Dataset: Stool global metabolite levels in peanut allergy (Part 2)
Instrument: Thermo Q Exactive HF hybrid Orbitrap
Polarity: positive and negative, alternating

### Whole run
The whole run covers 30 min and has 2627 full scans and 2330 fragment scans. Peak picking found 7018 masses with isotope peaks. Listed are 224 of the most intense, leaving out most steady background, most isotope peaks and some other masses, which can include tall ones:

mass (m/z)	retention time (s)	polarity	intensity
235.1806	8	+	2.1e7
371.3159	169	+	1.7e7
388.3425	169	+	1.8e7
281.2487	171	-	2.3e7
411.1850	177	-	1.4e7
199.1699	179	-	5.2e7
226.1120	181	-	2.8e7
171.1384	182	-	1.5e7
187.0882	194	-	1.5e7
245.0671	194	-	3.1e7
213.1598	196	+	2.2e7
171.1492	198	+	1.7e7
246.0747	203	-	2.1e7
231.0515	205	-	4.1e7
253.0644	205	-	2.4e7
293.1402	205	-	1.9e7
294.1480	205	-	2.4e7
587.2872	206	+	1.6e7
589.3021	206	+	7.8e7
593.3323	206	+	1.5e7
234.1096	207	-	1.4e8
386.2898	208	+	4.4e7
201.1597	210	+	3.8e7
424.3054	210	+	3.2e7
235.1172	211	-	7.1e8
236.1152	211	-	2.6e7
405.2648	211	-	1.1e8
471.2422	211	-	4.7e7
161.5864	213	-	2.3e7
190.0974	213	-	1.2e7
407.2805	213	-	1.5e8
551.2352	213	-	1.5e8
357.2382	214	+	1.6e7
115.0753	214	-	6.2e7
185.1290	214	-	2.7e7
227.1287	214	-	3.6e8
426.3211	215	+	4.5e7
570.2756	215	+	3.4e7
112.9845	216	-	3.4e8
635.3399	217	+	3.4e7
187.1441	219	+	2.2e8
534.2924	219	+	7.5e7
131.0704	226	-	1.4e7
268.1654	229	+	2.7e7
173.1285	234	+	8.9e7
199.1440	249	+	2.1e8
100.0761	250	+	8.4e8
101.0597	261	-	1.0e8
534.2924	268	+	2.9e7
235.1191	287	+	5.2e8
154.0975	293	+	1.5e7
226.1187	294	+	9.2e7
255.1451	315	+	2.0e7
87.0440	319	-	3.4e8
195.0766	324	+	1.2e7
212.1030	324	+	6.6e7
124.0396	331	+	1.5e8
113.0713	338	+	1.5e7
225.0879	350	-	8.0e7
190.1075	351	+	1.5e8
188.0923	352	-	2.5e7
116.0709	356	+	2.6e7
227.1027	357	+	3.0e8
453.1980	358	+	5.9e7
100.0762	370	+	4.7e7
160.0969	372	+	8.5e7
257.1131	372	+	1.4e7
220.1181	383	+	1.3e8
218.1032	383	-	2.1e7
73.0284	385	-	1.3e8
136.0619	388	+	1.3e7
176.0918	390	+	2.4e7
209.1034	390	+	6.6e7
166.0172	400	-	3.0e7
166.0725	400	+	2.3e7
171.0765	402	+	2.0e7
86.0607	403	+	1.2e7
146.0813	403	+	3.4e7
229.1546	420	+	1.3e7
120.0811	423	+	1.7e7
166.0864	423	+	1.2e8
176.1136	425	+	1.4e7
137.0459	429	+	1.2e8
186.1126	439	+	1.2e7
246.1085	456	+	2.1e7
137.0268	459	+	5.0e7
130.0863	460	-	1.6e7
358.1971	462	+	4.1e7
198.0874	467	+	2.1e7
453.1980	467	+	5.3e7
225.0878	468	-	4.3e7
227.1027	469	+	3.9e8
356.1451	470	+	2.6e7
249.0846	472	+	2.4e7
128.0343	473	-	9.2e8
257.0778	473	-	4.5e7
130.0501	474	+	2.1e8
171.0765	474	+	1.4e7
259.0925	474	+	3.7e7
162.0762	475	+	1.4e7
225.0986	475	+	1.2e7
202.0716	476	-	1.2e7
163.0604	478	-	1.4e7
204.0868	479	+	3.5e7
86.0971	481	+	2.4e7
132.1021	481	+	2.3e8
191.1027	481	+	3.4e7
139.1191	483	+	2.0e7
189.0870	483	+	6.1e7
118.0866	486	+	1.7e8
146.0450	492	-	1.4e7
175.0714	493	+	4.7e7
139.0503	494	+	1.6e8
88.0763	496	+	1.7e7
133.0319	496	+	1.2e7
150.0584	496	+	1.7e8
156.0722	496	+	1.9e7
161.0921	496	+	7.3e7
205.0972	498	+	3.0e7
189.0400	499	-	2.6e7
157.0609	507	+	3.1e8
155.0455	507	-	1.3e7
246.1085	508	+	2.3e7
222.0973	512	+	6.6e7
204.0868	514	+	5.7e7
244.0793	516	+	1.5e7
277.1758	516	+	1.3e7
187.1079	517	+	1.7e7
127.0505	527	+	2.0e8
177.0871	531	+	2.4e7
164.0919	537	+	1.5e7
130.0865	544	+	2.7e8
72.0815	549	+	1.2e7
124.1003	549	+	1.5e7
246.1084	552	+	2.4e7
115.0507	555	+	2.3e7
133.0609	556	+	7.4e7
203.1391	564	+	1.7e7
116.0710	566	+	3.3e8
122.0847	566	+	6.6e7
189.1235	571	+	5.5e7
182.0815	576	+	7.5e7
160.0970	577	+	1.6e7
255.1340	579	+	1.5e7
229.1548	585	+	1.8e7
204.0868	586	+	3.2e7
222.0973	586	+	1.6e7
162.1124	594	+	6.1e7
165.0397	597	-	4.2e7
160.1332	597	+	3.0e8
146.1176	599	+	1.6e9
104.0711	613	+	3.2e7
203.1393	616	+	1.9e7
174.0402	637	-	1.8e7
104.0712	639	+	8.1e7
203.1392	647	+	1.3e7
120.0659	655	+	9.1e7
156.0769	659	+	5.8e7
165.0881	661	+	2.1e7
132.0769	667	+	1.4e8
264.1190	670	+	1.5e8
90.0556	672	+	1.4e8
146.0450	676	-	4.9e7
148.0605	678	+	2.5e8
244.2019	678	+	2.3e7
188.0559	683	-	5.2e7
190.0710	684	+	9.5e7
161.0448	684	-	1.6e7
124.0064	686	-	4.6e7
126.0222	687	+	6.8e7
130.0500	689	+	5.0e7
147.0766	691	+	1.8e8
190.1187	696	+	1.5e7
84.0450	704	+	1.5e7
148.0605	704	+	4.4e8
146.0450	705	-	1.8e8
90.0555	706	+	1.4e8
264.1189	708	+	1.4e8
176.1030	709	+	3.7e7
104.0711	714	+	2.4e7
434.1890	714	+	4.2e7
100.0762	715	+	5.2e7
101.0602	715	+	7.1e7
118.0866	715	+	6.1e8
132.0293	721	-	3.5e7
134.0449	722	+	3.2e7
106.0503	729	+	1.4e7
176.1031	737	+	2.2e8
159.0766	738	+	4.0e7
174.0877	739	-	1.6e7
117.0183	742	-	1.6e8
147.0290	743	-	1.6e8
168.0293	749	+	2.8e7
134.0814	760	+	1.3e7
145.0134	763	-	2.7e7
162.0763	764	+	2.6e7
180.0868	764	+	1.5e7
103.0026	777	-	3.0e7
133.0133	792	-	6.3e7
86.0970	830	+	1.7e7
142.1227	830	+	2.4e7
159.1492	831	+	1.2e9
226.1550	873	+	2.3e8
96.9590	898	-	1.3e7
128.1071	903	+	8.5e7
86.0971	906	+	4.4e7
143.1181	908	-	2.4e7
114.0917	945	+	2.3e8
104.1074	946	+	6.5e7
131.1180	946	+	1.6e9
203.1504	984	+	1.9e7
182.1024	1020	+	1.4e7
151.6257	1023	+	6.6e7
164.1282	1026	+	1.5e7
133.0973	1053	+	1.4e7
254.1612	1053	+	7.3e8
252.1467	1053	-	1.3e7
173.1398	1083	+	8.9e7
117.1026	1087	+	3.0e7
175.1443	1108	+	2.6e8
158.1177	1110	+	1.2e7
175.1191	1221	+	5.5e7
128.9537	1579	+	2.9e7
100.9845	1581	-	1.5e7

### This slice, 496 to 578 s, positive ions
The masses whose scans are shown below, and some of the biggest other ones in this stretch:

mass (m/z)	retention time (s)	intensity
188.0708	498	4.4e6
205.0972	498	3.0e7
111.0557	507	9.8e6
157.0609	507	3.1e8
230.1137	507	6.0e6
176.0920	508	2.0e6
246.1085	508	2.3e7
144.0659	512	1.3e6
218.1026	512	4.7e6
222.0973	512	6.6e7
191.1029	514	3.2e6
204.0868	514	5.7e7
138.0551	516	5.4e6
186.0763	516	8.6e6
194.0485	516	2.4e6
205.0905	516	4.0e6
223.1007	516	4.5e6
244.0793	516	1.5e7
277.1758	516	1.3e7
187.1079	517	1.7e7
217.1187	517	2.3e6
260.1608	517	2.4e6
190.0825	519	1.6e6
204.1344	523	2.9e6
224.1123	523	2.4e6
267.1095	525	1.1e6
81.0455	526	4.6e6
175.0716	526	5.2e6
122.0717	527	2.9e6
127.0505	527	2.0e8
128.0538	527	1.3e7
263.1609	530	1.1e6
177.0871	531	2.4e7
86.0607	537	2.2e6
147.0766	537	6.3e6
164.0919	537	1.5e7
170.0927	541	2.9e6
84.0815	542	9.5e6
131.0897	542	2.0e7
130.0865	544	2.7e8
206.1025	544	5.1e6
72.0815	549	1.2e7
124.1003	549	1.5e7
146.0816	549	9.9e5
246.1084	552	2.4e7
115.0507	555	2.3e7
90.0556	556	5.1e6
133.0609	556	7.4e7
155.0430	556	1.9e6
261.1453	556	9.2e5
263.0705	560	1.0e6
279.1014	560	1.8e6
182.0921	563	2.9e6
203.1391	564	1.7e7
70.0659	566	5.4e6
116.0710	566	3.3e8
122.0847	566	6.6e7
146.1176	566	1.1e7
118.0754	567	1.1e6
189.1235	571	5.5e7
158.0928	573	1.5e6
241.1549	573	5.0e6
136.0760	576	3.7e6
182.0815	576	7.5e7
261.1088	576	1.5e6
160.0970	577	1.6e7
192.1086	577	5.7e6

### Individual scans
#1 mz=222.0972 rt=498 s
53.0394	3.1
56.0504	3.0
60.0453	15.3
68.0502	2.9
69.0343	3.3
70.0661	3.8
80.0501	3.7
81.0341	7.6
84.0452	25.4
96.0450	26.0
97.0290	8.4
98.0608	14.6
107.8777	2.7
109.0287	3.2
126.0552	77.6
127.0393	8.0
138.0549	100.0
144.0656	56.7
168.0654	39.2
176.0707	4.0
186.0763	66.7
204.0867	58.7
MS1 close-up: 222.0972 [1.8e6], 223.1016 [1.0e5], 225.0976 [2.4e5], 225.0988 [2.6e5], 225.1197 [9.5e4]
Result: Putatively N-acetylglucosamine (C8H15NO6, [M+H]+): CC(=O)NC1C(O)OC(CO)C(O)C1O The spectrum does not separate it from N-Acetyl-D-Mannosamine (CC(=O)NC(C=O)C(O)C(O)C(O)CO).
Fragment ions: 56.0504 C3H6N+ | 60.0453 C2H6NO+ | 68.0502 C4H6N+ | 69.0343 C4H5O+ | 70.0661 C4H8N+ | 80.0501 C5H6N+ | 81.0341 C5H5O+ | 84.0452 C4H6NO+ | 96.0450 C5H6NO+ | 97.0290 C5H5O2+ | 98.0608 C5H8NO+ | 109.0287 C6H5O2+ | 126.0552 C6H8NO2+ | 127.0393 C6H7O3+ | 138.0549 C7H8NO2+ | 144.0656 C6H10NO3+ | 168.0654 C8H10NO3+ | 186.0763 C8H12NO4+ | 204.0867 C8H14NO5+

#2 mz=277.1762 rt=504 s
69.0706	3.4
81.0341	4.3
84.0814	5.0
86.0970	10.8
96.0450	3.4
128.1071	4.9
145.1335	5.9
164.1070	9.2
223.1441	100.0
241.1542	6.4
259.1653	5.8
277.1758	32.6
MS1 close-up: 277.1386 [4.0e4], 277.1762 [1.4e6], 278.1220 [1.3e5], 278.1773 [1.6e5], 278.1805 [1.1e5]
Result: Likely formula C12H24N2O5 ([M+H]+, ion C12H25N2O5+). Estimated probability 0.98.
Structure candidates for C12H24N2O5 [M+H]+, most likely first: 0.15 CC(=O)NCCCCCNCC(=O)C(O)C(O)CO (in silico) | 0.05 CC(=O)NCCCCCNCC1(O)OCC(O)C1O (in silico) | 0.80 none of these
Fragment ions: 81.0341 C5H5O+ | 84.0814 C5H10N+ | 86.0970 C5H12N+ | 128.1071 C7H14NO+ | 145.1335 C7H17N2O+ | 164.1070 C10H14NO+ | 223.1441 C12H19N2O2+ | 241.1542 C12H21N2O3+ | 259.1653 C12H23N2O4+ | 277.1758 precursor

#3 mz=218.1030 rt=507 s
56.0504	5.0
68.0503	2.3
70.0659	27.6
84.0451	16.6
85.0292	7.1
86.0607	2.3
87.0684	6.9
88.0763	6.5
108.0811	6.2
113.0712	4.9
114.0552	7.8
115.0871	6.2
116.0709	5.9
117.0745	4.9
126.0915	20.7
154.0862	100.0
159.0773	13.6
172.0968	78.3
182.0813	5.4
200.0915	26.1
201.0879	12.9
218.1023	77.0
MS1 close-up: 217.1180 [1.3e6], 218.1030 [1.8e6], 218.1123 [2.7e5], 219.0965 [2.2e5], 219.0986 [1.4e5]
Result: Likely formula C9H15NO5 ([M+H]+, ion C9H16NO5+). Estimated probability 0.93.
Structure candidates for C9H15NO5 [M+H]+, most likely first: 0.18 CC(=O)C(C)NC(CCC(=O)O)C(=O)O (in silico) | 0.82 none of these
Fragment ions: 56.0504 C3H6N+ | 70.0659 C4H8N+ | 84.0451 C4H6NO+ | 85.0292 C4H5O2+ | 88.0763 C4H10NO+ | 108.0811 C7H10N+ | 114.0552 C5H8NO2+ | 116.0709 C5H10NO2+ | 126.0915 C7H12NO+ | 154.0862 C8H12NO2+ | 172.0968 C8H14NO3+ | 182.0813 C9H12NO3+ | 200.0915 C9H14NO4+ | 218.1023 precursor

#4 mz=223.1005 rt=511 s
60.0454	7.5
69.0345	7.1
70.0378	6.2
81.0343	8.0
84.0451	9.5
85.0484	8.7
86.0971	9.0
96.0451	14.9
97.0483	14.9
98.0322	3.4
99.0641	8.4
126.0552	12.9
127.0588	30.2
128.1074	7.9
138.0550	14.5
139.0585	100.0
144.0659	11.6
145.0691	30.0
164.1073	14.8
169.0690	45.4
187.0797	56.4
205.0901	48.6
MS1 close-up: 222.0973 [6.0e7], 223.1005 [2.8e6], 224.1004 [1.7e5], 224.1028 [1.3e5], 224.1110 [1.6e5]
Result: Ion formula C8H16NO6+; adduct and structure open. The selected precursor is its M+1 isotope peak.

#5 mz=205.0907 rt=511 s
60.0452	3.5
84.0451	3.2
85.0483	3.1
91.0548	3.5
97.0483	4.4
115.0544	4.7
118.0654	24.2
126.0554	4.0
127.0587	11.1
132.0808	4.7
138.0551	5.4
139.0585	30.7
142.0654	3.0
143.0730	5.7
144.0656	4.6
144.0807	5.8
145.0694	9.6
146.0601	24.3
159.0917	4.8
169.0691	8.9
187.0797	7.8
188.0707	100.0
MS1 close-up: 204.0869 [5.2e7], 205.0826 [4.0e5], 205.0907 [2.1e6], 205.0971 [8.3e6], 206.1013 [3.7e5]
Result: Ion formula probably C8H14NO5+. The selected precursor is its M+1 isotope peak. The spectrum may be mixed.

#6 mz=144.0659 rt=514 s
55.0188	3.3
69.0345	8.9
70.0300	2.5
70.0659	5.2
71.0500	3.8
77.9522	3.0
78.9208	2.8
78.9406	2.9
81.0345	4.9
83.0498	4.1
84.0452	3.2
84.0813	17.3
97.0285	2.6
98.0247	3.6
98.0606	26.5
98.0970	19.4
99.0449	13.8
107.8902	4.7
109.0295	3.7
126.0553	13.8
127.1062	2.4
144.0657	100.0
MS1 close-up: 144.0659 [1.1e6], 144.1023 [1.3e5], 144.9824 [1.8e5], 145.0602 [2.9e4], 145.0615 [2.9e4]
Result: This mass peaks at the same time as that of scan 1, whose fragments include this mass, so it may be a piece formed before the scan. Going by this scan only: Ion formula C6H10NO3+; adduct and structure open. Estimated probability 0.99.
Fragment ions: 55.0188 C3H3O+ | 69.0345 C4H5O+ | 70.0659 C4H8N+ | 71.0500 C4H7O+ | 81.0345 C5H5O+ | 83.0498 C5H7O+ | 84.0452 C4H6NO+ | 97.0285 C5H5O2+ | 98.0247 C4H4NO2+ | 98.0606 C5H8NO+ | 99.0449 C5H7O2+ | 109.0295 C6H5O2+ | 126.0553 C6H8NO2+ | 144.0657 precursor

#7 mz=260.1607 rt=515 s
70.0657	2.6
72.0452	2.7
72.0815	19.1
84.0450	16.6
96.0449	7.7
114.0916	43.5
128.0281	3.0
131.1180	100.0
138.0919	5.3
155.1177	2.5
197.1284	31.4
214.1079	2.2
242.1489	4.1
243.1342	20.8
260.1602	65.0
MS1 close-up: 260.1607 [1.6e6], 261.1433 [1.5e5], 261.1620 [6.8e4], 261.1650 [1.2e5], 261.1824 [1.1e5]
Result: Likely formula C11H21N3O4 ([M+H]+, ion C11H22N3O4+). Estimated probability 0.99.
Structure candidates for C11H21N3O4 [M+H]+, most likely first: 0.18 CC(=O)NCCCCNC(=O)CCC(N)C(=O)O (in silico) | 0.82 none of these
Fragment ions: 72.0815 C4H10N+ | 84.0450 C4H6NO+ | 96.0449 C5H6NO+ | 114.0916 C6H12NO+ | 131.1180 C6H15N2O+ | 138.0919 C8H12NO+ | 197.1284 C10H17N2O2+ | 243.1342 C11H19N2O4+ | 260.1602 precursor

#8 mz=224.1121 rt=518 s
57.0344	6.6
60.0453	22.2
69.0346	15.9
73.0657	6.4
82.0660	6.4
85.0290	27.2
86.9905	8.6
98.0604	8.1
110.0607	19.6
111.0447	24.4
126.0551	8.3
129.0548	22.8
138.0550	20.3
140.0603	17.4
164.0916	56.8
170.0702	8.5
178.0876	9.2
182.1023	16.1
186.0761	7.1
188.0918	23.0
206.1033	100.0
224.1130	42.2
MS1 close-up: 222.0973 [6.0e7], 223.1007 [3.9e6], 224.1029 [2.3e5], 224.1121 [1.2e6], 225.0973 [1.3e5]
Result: Likely formula C8H17NO6 ([M+H]+, ion C8H18NO6+). Estimated probability 0.94.
Structure candidates for C8H17NO6 [M+H]+, most likely first: 0.45 N-(1,3,4,5,6-pentahydroxyhexan-2-yl)acetamide, CC(=O)NC(CO)C(O)C(O)C(O)CO | 0.10 N-[(2S,3R,4R,5R)-2,3,4,5,6-pentahydroxyhexyl]acetamide, CC(=O)NCC(O)C(O)C(O)C(O)CO | 0.04 CC(=O)NC(CO)C(O)C(CO)OCO | 0.41 none of these
Fragment ions: 57.0344 C3H5O+ | 60.0453 C2H6NO+ | 69.0346 C4H5O+ | 73.0657 C4H9O+ | 82.0660 C5H8N+ | 85.0290 C4H5O2+ | 98.0604 C5H8NO+ | 110.0607 C6H8NO+ | 111.0447 C6H7O2+ | 126.0551 C6H8NO2+ | 129.0548 C6H9O3+ | 138.0550 C7H8NO2+ | 164.0916 C6H14NO4+ | 182.1023 C6H16NO5+ | 188.0918 C8H14NO4+ | 206.1033 C8H16NO5+ | 224.1130 precursor

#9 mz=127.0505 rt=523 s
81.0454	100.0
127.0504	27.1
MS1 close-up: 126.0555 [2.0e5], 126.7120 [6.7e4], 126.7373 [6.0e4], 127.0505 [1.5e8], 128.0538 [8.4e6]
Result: [M+H]+ of C5H6N2O2; best candidate, uncertain: 4-imidazoleacetic acid, O=C(O)Cc1cnc[nH]1. Estimated probability 0.56.
Structure candidates for C5H6N2O2 [M+H]+, most likely first: 0.56 4-imidazoleacetic acid, O=C(O)Cc1cnc[nH]1 | 0.12 4,5-dihydropyrimidine-4-carboxylic acid, O=C(O)C1CC=NC=N1 | 0.32 none of these
Fragment ions: 81.0454 C4H5N2+ | 127.0504 precursor

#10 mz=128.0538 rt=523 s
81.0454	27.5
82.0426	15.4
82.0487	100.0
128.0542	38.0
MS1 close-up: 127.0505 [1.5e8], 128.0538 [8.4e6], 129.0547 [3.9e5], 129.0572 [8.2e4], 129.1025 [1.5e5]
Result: Ion formula C5H7N2O2+; adduct and structure open. The selected precursor is its M+1 isotope peak.

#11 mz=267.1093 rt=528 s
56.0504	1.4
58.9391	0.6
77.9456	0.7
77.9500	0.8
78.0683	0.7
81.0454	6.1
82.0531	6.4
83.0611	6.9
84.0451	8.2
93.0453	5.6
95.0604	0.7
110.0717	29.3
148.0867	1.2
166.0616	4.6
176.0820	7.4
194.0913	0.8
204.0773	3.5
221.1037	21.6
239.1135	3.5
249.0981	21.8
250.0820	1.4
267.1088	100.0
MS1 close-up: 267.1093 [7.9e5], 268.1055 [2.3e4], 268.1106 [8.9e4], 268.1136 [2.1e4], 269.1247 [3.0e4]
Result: Likely formula C11H14N4O4 ([M+H]+, ion C11H15N4O4+). Estimated probability 0.91.
Structure candidates for C11H14N4O4 [M+H]+, most likely first: 0.60 O=C1CCC(C(=O)NC(Cc2cnc[nH]2)C(=O)O)N1 | 0.40 none of these
Fragment ions: 56.0504 C3H6N+ | 81.0454 C4H5N2+ | 83.0611 C4H7N2+ | 84.0451 C4H6NO+ | 93.0453 C5H5N2+ | 110.0717 C5H8N3+ | 148.0867 C8H10N3+ | 166.0616 C7H8N3O2+ | 176.0820 C9H10N3O+ | 204.0773 C10H10N3O2+ | 221.1037 C10H13N4O2+ | 239.1135 C10H15N4O3+ | 249.0981 C11H13N4O3+ | 250.0820 C11H12N3O4+ | 267.1088 precursor

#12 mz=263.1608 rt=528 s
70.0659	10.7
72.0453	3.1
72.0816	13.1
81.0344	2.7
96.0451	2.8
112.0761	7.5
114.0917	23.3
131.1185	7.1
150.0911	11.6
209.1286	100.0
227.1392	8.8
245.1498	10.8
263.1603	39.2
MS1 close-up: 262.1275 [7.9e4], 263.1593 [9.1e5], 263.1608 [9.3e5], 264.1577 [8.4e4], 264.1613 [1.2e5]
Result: Likely formula C11H22N2O5 ([M+H]+, ion C11H23N2O5+). Estimated probability 0.88. The spectrum may be mixed.
Structure candidates for C11H22N2O5 [M+H]+, most likely first: 0.14 CC(=O)NCCCCNCC(=O)C(O)C(O)CO (in silico) | 0.86 none of these
Fragment ions: 70.0659 C4H8N+ | 72.0816 C4H10N+ | 112.0761 C6H10NO+ | 114.0917 C6H12NO+ | 131.1185 C6H15N2O+ | 150.0911 C9H12NO+ | 209.1286 C11H17N2O2+ | 227.1392 C11H19N2O3+ | 245.1498 C11H21N2O4+ | 263.1603 precursor

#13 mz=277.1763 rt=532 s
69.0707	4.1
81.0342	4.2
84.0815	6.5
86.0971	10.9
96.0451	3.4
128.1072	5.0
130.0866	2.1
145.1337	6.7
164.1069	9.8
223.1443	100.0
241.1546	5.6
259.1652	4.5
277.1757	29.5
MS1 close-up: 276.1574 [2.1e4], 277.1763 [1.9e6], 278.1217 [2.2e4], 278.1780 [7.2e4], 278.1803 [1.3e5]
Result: Likely formula C12H24N2O5 ([M+H]+, ion C12H25N2O5+). Estimated probability 0.98. Likely class: Organooxygen compounds.
Structure candidates for C12H24N2O5 [M+H]+, most likely first: 0.15 CC(=O)NCCCCCNCC(=O)C(O)C(O)CO (in silico) | 0.05 CC(=O)NCCCCCNCC1(O)OCC(O)C1O (in silico) | 0.80 none of these
Fragment ions: 69.0707 C5H9+ | 81.0342 C5H5O+ | 84.0815 C5H10N+ | 86.0971 C5H12N+ | 128.1072 C7H14NO+ | 145.1337 C7H17N2O+ | 164.1069 C10H14NO+ | 223.1443 C12H19N2O2+ | 241.1546 C12H21N2O3+ | 259.1652 C12H23N2O4+ | 277.1757 precursor

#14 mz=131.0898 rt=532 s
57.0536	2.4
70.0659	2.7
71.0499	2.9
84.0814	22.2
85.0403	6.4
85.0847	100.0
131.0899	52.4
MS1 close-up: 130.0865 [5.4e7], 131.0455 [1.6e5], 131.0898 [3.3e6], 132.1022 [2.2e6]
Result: Ion formula C6H12NO2+; adduct and structure open. The selected precursor is its M+1 isotope peak.

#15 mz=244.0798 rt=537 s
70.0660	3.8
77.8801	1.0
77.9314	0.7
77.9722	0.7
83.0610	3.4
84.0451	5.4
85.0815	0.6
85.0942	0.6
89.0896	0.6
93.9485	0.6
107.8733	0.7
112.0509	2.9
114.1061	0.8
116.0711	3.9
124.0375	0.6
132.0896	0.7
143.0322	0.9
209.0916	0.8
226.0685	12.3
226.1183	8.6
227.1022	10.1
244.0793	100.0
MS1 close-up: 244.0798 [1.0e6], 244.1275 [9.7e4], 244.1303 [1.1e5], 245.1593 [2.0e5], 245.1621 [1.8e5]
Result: This mass peaks at the same time as that of scan 1, and together they fit one molecule, C8H15NO6, as [M+H]+ there and [M+Na]+ here. So this ion is probably C8H15NNaO6+.
Fragment ions: 70.0660 C4H8N+ | 84.0451 C4H6NO+ | 116.0711 C5H10NO2+ | 124.0375 C4H7NNaO2+ | 143.0322 C4H8NaO4+ | 226.0685 C8H13NNaO5+ | 244.0793 precursor

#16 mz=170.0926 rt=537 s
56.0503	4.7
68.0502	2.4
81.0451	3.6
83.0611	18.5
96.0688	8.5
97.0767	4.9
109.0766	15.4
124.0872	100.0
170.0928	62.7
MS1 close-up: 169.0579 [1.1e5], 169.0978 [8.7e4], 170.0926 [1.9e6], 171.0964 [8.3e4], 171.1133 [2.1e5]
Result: [M+H]+ of C7H11N3O2, probably 1-Methyl-L-histidine, Cn1cnc(CC(N)C(=O)O)c1. Estimated probability 0.88.
Structure candidates for C7H11N3O2 [M+H]+, most likely first: 0.88 1-Methyl-L-histidine, Cn1cnc(CC(N)C(=O)O)c1 | 0.12 none of these
Fragment ions: 56.0503 C3H6N+ | 83.0611 C4H7N2+ from *c1cn(C)cn1 | 97.0767 C5H9N2+ from *Cc1cn(C)cn1 | 109.0766 C6H9N2+ | 124.0872 C6H10N3+ | 170.0928 precursor

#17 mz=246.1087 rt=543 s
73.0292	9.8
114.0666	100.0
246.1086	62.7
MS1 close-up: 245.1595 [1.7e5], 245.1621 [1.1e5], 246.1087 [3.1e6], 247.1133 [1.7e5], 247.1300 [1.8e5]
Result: Ion formula C9H16N3O5+; adduct and structure open. Estimated probability 0.98.
Fragment ions: 73.0292 C3H5O2+ | 114.0666 C4H8N3O+ | 246.1086 precursor

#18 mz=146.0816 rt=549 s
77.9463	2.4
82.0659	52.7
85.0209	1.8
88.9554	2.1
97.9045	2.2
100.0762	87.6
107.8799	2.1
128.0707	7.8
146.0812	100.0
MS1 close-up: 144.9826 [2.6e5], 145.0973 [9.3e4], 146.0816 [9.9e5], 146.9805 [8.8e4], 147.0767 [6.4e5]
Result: Likely formula C6H11NO3 ([M+H]+, ion C6H12NO3+). Estimated probability 0.99.
Structure candidates for C6H11NO3 [M+H]+, most likely first: 0.22 CN1CC(O)CC1C(=O)O | 0.09 O=C(O)C1CCC(O)CN1 | 0.69 none of these
Fragment ions: 82.0659 C5H8N+ | 100.0762 C5H10NO+ | 128.0707 C6H10NO2+ | 146.0812 precursor

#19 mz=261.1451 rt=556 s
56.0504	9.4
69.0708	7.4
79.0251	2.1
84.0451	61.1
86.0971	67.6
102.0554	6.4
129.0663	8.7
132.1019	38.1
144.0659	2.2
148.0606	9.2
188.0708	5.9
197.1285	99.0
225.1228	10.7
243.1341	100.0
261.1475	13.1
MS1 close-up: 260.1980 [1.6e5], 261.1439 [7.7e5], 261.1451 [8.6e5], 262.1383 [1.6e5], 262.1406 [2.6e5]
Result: Likely formula C11H20N2O5 ([M+H]+, ion C11H21N2O5+). Estimated probability 0.97.
Structure candidates for C11H20N2O5 [M+H]+, most likely first: 0.43 glutamylisoleucine, CCC(C)C(NC(=O)C(N)CCC(=O)O)C(=O)O | 0.03 Glu-Leu, CC(C)CC(NC(=O)C(N)CCC(=O)O)C(=O)O | 0.03 gamma-Glu-Ile, CCC(C)C(NC(=O)CCC(N)C(=O)O)C(=O)O | 0.51 none of these
Fragment ions: 56.0504 C3H6N+ | 69.0708 C5H9+ | 84.0451 C4H6NO+ | 86.0971 C5H12N+ | 102.0554 C4H8NO2+ | 129.0663 C5H9N2O2+ | 132.1019 C6H14NO2+ | 148.0606 C5H10NO4+ | 197.1285 C10H17N2O2+ | 225.1228 C11H17N2O3+ | 243.1341 C11H19N2O4+ | 261.1475 precursor

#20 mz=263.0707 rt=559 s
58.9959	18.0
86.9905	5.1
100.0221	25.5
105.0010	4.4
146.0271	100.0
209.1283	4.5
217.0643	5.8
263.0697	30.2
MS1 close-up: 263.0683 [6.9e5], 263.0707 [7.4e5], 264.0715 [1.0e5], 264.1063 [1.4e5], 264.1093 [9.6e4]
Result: Likely formula C9H14N2O5S ([M+H]+, ion C9H15N2O5S+). Estimated probability 0.97. Likely class: Carboxylic acids and derivatives.
Structure candidates for C9H14N2O5S [M+H]+, most likely first: 0.19 CC(NC(=O)C1(C)NC(C(=O)O)CS1)C(=O)O (in silico) | 0.81 none of these
Fragment ions: 58.9959 C2H3S+ | 86.9905 C3H3OS+ | 100.0221 C4H6NS+ | 105.0010 C3H5O2S+ | 146.0271 C5H8NO2S+ | 217.0643 C8H13N2O3S+ | 263.0697 precursor

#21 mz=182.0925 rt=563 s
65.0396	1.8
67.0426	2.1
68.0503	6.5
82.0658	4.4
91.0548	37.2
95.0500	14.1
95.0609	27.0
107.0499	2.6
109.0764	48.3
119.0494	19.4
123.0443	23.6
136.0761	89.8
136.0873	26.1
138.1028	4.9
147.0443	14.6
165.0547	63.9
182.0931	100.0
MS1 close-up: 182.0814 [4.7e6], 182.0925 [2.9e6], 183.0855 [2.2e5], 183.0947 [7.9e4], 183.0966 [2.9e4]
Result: Likely formula C8H11N3O2 ([M+H]+, ion C8H12N3O2+). The spectrum may be mixed.

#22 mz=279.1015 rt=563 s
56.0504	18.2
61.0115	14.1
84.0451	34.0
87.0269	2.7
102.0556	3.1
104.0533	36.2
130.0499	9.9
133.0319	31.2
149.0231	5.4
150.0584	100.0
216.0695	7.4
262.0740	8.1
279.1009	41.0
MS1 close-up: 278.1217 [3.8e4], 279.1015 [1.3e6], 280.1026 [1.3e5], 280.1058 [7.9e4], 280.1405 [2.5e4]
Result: [M+H]+ of gamma-Glutamylmethionine (C10H18N2O5S); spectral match. OC(CCC(N)C(=O)O)=NC(CCSC)C(=O)O.
Fragment ions: 56.0504 C3H6N+ | 61.0115 C2H5S+ | 84.0451 C4H6NO+ | 87.0269 C4H7S+ | 102.0556 C4H8NO2+ from *CCC(N)C(=O)O | 104.0533 C4H10NS+ | 130.0499 C5H8NO3+ | 133.0319 C5H9O2S+ from *C(CCSC)C(=O)O | 150.0584 C5H12NO2S+ | 216.0695 C9H14NO3S+ | 262.0740 C10H16NO5S+ | 279.1009 precursor

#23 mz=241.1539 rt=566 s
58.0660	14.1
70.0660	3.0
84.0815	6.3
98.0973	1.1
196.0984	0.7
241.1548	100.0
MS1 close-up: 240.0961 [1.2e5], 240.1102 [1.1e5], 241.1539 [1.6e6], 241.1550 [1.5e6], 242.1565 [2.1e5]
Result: Ion formula C12H21N2O3+; adduct and structure open. Estimated probability 0.99.
Fragment ions: 58.0660 C3H8N+ | 70.0660 C4H8N+ | 84.0815 C5H10N+ | 98.0973 C6H12N+ | 241.1548 precursor

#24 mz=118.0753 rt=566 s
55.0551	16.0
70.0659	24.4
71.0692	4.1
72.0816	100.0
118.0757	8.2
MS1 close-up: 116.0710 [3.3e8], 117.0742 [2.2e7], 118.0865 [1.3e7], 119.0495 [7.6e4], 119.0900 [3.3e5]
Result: Low-mass fragments fit 72.0816 C4H10N+, 70.0659 C4H8N+, 55.0551 C4H7+. The spectrum may be mixed.

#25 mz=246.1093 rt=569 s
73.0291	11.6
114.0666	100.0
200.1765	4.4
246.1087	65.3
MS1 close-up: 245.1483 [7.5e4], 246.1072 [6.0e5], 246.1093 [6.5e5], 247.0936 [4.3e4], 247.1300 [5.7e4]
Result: Tentative formulas, best first: C9H16N3O5+, score 0.40. Neutral losses: C5H8O4 to 114.0666. Low-mass fragments fit 73.0291 C3H5O2+.

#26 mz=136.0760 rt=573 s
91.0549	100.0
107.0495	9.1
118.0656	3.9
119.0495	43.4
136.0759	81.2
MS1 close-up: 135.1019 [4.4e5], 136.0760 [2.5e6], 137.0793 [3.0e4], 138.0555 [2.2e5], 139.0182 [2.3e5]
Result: Ion formula C8H10NO+; adduct and structure open. Estimated probability 1.00.
Fragment ions: 91.0549 C7H7+ | 107.0495 C7H7O+ | 119.0495 C8H7O+ | 136.0759 precursor

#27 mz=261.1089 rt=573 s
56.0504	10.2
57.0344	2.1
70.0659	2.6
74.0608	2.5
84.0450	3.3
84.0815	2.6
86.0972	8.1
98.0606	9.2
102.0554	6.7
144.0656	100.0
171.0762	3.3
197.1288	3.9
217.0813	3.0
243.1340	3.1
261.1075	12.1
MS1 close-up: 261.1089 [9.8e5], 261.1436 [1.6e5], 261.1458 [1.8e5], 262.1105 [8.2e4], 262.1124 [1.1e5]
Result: Likely formula C10H16N2O6 ([M+H]+, ion C10H17N2O6+). Estimated probability 0.86.
Fragment ions: 56.0504 C3H6N+ | 86.0972 C5H12N+ | 98.0606 C5H8NO+ | 102.0554 C4H8NO2+ | 144.0656 C6H10NO3+ | 261.1075 precursor

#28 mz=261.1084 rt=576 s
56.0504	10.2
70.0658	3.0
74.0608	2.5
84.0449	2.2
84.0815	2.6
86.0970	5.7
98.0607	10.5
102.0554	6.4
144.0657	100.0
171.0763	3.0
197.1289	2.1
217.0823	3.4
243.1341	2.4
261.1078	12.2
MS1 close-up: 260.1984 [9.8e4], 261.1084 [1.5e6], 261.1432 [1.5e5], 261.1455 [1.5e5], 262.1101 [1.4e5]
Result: Likely formula C10H16N2O6 ([M+H]+, ion C10H17N2O6+). Estimated probability 0.86.
Fragment ions: 56.0504 C3H6N+ | 86.0970 C5H12N+ | 98.0607 C5H8NO+ | 102.0554 C4H8NO2+ | 144.0657 C6H10NO3+ | 261.1078 precursor

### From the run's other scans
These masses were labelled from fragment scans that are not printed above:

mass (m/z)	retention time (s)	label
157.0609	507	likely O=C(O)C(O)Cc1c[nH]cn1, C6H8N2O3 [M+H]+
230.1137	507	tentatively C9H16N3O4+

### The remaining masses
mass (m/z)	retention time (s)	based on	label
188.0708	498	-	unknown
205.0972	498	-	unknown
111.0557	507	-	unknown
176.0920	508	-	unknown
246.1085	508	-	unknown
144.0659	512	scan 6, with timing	C6H10NO3+, probably an in-source fragment of the molecule that gives 222.0973 (putatively N-acetylglucosamine or an isomer)
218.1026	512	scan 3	probably C9H15NO5 [M+H]+
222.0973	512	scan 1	putatively N-acetylglucosamine or an isomer, C8H15NO6 [M+H]+
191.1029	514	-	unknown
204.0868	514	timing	probably [M+H-H2O]+ of the molecule that gives 222.0973 (putatively N-acetylglucosamine or an isomer)
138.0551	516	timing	probably an in-source fragment of the molecule that gives 222.0973 (putatively N-acetylglucosamine or an isomer)
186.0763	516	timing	probably [M+H-2H2O]+ of the molecule that gives 222.0973 (putatively N-acetylglucosamine or an isomer)
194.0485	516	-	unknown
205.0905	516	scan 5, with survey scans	probably an isotope peak of 204.0868
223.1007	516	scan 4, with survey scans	probably an isotope peak of 222.0973
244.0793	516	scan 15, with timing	probably [M+Na]+ of the molecule that gives 222.0973 (putatively N-acetylglucosamine or an isomer)
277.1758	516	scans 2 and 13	probably C12H24N2O5 [M+H]+
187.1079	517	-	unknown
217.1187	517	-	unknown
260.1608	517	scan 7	probably C11H21N3O4 [M+H]+
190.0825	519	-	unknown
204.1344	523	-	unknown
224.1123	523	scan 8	probably C8H17NO6 [M+H]+
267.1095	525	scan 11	probably C11H14N4O4 [M+H]+
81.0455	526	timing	probably an in-source fragment of the molecule that gives 127.0505 (tentatively 4-imidazoleacetic acid)
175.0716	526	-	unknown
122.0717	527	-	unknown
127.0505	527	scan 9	tentatively 4-imidazoleacetic acid, C5H6N2O2 [M+H]+
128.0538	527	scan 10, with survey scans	probably an isotope peak of 127.0505
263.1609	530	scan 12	probably C11H22N2O5 [M+H]+ (the spectrum may be mixed)
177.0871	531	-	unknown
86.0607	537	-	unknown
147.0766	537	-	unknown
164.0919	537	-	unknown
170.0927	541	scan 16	likely 1-Methyl-L-histidine, C7H11N3O2 [M+H]+
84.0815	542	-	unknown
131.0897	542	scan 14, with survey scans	probably an isotope peak of 130.0865
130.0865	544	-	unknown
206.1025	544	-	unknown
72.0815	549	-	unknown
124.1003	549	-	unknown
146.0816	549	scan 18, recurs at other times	probably C6H11NO3 [M+H]+ (perhaps background, or a peak's tail)
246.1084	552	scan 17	C9H16N3O5+
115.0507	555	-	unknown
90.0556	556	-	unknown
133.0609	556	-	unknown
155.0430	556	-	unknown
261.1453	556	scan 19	probably C11H20N2O5 [M+H]+
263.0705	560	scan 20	probably C9H14N2O5S [M+H]+
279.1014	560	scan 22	putatively gamma-Glutamylmethionine, C10H18N2O5S [M+H]+
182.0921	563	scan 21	probably C8H11N3O2 [M+H]+ (the spectrum may be mixed)
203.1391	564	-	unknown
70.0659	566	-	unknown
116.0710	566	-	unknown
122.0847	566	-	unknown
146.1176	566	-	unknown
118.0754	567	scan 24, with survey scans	probably an isotope peak of 116.0710
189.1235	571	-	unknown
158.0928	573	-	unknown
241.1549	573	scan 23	C12H21N2O3+
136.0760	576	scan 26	C8H10NO+
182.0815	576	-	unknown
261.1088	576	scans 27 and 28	probably C10H16N2O6 [M+H]+
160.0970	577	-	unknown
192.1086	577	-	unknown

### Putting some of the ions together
- At 512 s, 6 masses probably come from one molecule, putatively N-acetylglucosamine or an isomer (C8H15NO6): 222.0973 [M+H]+, 244.0793 [M+Na]+, 204.0868 [M+H-H2O]+, 186.0763 [M+H-2H2O]+, 138.0551 fragment and 144.0659 fragment.
- At 527 s, 2 masses probably come from one molecule, tentatively 4-imidazoleacetic acid (C5H6N2O2): 127.0505 [M+H]+ and 81.0455 fragment.